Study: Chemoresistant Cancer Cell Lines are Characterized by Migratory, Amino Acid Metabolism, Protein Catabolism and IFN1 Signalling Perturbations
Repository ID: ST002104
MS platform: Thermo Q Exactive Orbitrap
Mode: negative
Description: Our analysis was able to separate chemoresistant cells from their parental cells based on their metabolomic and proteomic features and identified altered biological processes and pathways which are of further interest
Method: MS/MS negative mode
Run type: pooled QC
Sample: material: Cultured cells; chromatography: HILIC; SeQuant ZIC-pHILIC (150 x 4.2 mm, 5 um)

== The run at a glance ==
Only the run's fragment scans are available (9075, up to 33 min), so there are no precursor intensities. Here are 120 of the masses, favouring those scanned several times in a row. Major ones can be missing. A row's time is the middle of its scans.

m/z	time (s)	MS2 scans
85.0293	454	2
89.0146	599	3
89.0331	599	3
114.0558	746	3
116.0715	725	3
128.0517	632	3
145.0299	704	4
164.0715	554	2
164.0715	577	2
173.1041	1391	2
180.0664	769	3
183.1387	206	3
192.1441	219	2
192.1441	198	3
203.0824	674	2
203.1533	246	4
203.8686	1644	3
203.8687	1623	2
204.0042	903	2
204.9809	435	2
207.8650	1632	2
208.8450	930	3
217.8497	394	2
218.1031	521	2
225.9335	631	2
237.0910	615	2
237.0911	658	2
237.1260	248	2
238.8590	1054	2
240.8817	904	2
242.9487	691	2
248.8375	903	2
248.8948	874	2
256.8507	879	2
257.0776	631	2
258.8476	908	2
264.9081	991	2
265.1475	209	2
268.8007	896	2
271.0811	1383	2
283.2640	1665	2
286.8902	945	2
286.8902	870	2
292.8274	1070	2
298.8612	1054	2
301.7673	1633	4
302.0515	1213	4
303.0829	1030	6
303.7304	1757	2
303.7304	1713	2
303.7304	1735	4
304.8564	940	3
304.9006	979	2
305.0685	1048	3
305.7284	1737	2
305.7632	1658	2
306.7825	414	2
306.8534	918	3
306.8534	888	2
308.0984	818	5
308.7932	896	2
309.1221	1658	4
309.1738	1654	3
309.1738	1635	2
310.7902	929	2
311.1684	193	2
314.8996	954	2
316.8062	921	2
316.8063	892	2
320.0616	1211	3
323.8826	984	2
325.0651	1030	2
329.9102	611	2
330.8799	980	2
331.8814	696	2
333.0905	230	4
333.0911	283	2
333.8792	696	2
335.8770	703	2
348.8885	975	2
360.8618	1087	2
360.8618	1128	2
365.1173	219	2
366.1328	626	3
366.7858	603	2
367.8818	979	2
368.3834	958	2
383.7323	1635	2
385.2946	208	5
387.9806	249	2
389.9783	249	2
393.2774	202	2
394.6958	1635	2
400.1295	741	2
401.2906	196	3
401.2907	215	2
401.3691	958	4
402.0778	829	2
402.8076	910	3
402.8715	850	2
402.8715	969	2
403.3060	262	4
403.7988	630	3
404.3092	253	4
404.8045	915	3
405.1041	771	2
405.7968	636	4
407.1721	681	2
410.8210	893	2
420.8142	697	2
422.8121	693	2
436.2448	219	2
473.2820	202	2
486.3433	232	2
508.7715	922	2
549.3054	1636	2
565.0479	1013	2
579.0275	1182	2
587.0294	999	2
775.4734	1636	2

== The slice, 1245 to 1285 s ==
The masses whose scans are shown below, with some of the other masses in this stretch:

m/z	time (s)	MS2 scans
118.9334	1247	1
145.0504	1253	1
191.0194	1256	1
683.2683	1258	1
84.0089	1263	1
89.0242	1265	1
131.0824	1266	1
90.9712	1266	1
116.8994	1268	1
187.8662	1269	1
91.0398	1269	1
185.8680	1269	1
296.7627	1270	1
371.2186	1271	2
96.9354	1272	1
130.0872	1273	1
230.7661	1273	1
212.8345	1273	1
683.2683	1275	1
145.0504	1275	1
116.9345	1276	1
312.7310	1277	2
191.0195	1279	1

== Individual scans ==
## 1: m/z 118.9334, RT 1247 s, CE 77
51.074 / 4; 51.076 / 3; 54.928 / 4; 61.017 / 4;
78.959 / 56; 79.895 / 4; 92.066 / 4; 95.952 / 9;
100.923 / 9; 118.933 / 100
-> Reads as inorganic or metal-containing ion. The spectrum may be mixed.

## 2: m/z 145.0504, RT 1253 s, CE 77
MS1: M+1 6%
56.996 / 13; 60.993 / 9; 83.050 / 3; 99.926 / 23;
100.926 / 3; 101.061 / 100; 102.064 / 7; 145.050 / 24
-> Composition C6H9O4-; not identified further.
Peak assignments:
  60.993 CHO3-
  101.061 C5H9O2-
  145.050 C6H9O4- (precursor)

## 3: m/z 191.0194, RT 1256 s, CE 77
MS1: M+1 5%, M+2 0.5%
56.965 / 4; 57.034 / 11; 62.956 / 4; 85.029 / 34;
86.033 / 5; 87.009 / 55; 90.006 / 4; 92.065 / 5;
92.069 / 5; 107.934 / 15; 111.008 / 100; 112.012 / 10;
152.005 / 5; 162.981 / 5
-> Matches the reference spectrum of Citric acid. Formula C6H8O7, ion [M-H]-, structure O=C(O)CC(O)(CC(=O)O)C(=O)O. Class: Carboxylic acids and derivatives.
Peak assignments:
  57.034 C3H5O-
  85.029 C4H5O2-
  87.009 C3H3O3-
  111.008 C5H3O3-

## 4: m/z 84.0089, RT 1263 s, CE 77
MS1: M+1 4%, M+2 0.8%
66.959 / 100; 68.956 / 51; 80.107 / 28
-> Composition C3H2NO2-; not identified further.

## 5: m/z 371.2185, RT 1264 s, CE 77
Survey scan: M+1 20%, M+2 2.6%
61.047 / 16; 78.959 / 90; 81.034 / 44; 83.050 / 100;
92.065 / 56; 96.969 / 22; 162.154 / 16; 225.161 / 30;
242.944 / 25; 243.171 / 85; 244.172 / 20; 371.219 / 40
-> Tentatively O=C(O)CCCCC(=O)NCCCCCCNC(=O)CCCCC(=O)O or a related isomer (C18H32N2O6, [M-H]-).
Peak assignments:
  81.034 C5H5O-
  83.050 C5H7O-
  225.161 C12H21N2O2-
  243.171 C12H23N2O3-
  371.219 C18H31N2O6- (precursor)
Ranked candidates for C18H32N2O6 [M-H]-:
  O=C(O)CCCCC(=O)NCCCCCCNC(=O)CCCCC(=O)O, p=0.37
  not listed, p=0.63

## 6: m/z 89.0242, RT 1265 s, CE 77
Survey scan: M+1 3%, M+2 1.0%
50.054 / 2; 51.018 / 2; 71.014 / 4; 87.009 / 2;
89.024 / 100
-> [M-H]- of C3H6O3; best candidate, uncertain: Lactic acid, CC(O)C(=O)O.

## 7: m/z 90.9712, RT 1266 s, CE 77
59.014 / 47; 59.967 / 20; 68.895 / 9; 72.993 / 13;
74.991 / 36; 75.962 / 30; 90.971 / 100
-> Not annotated.

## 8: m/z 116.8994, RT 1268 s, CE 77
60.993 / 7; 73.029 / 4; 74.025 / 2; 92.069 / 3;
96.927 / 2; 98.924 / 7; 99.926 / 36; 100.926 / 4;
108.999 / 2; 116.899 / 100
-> Reads as inorganic or metal-containing ion.

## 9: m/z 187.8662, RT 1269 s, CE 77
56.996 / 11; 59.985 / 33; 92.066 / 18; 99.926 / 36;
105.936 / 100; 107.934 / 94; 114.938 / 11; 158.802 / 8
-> Reads as inorganic or metal-containing ion.

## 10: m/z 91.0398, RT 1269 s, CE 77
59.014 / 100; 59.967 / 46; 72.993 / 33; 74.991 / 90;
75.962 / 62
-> [M-H]- of C3H8O3; best candidate, uncertain: Glycerol, OCC(O)CO. The spectrum may be mixed.

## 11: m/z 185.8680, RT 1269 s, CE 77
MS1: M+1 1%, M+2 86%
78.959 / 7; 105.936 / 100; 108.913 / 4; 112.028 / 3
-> Reads as inorganic or metal-containing ion.

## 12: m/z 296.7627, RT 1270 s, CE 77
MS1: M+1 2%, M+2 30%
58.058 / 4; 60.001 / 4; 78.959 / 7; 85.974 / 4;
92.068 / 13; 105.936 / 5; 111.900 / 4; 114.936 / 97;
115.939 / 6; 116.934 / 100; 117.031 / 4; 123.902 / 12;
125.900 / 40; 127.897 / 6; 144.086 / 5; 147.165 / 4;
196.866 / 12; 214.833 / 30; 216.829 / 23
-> Reads as inorganic or metal-containing ion.

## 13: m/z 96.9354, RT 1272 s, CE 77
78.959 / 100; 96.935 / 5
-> Reads as inorganic or metal-containing ion. The spectrum may be mixed.

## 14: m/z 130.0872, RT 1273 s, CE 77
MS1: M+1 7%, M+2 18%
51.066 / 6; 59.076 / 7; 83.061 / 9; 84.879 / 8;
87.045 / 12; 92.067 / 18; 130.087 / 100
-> Likely formula C6H13NO2 ([M-H]-, ion C6H12NO2-).

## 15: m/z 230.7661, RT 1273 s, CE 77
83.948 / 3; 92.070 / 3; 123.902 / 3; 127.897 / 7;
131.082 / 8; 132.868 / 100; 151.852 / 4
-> Reads as inorganic or metal-containing ion.

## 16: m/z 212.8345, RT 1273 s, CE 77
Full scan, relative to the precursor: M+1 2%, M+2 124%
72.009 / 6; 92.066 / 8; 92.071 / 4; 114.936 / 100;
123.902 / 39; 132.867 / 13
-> Reads as inorganic or metal-containing ion.

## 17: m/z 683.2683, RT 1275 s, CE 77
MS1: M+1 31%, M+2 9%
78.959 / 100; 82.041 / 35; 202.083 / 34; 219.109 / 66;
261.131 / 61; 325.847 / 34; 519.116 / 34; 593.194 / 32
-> Ion C32H38F2N8O5P-; neutral C32H39F2N8O5P, RDBE 17; structure open.
Peak assignments:
  78.959 O3P-
  82.041 C3H4N3-
  593.194 C28H29FN7O5P-•

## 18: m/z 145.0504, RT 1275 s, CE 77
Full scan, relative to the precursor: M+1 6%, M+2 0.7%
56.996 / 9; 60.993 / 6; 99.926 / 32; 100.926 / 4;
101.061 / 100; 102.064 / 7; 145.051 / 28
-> Composition C6H9O4-; not identified further.
Peak assignments:
  60.993 CHO3-
  101.061 C5H9O2-
  145.051 C6H9O4- (precursor)

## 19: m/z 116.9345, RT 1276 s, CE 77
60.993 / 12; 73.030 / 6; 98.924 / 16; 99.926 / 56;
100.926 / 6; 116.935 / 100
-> Reads as inorganic or metal-containing ion. The spectrum may be mixed.

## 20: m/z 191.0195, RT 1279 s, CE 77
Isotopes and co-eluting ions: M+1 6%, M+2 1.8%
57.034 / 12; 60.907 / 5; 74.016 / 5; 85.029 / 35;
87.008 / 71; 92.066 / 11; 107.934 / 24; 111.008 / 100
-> Tentatively Citric acid, O=C(O)CC(O)(CC(=O)O)C(=O)O or a related isomer (C6H8O7, [M-H]-).
Peak assignments:
  57.034 C3H5O-
  85.029 C4H5O2-
  87.008 C3H3O3-
  111.008 C5H3O3-
Ranked candidates for C6H8O7 [M-H]-:
  Citric acid, O=C(O)CC(O)(CC(=O)O)C(=O)O, p=0.34
  2-(dioxiran-3-ylmethyl)-2-hydroxybutanedioic acid, O=C(O)CC(O)(CC1OO1)C(=O)O, p=0.07
  2-[(3R)-3,5,5-trihydroxy-2-oxooxolan-3-yl]acetic acid, O=C(O)CC1(O)CC(O)(O)OC1=O, p=0.05
  not listed, p=0.54

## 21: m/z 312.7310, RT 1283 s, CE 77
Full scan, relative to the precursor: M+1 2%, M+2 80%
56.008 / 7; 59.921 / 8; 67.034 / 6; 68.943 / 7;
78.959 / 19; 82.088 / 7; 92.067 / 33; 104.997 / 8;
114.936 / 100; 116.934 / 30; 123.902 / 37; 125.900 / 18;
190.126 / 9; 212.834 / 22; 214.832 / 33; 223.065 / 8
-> Reads as inorganic or metal-containing ion.

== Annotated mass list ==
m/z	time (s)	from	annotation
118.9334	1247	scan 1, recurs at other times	probably an inorganic or metal-containing ion (perhaps background, or a peak's tail)
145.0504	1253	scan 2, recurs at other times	C6H9O4- (perhaps background, or a peak's tail)
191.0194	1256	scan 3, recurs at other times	putatively Citric acid, C6H8O7 [M-H]- (perhaps background, or a peak's tail)
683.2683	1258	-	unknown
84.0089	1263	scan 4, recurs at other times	probably C3H2NO2- (perhaps background, or a peak's tail)
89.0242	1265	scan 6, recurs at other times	tentatively Lactic acid, C3H6O3 [M-H]- (perhaps background, or a peak's tail)
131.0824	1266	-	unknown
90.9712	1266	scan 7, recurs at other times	unknown (perhaps background, or a peak's tail)
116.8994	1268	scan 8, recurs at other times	probably an inorganic or metal-containing ion (perhaps background, or a peak's tail)
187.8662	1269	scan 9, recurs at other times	probably an inorganic or metal-containing ion (perhaps background, or a peak's tail)
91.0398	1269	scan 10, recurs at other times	tentatively Glycerol, C3H8O3 [M-H]- (the spectrum may be mixed) (perhaps background, or a peak's tail)
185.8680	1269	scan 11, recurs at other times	probably an inorganic or metal-containing ion (perhaps background, or a peak's tail)
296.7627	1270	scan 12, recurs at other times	probably an inorganic or metal-containing ion (perhaps background, or a peak's tail)
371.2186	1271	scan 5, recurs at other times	tentatively O=C(O)CCCCC(=O)NCCCCCCNC(=O)CCCCC(=O)O or an isomer, C18H32N2O6 [M-H]-, usually a lab contaminant (perhaps background, or a peak's tail)
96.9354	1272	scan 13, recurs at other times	probably an inorganic or metal-containing ion (perhaps background, or a peak's tail)
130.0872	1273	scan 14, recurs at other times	probably C6H13NO2 [M-H]- (perhaps background, or a peak's tail)
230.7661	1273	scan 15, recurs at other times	probably an inorganic or metal-containing ion (perhaps background, or a peak's tail)
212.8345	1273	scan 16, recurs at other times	probably an inorganic or metal-containing ion (perhaps background, or a peak's tail)
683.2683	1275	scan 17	C32H38F2N8O5P-
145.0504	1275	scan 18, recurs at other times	C6H9O4- (perhaps background, or a peak's tail)
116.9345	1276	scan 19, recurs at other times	probably an inorganic or metal-containing ion (perhaps background, or a peak's tail)
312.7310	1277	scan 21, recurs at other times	probably an inorganic or metal-containing ion (perhaps background, or a peak's tail)
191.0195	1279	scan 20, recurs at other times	tentatively Citric acid or an isomer, C6H8O7 [M-H]- (perhaps background, or a peak's tail)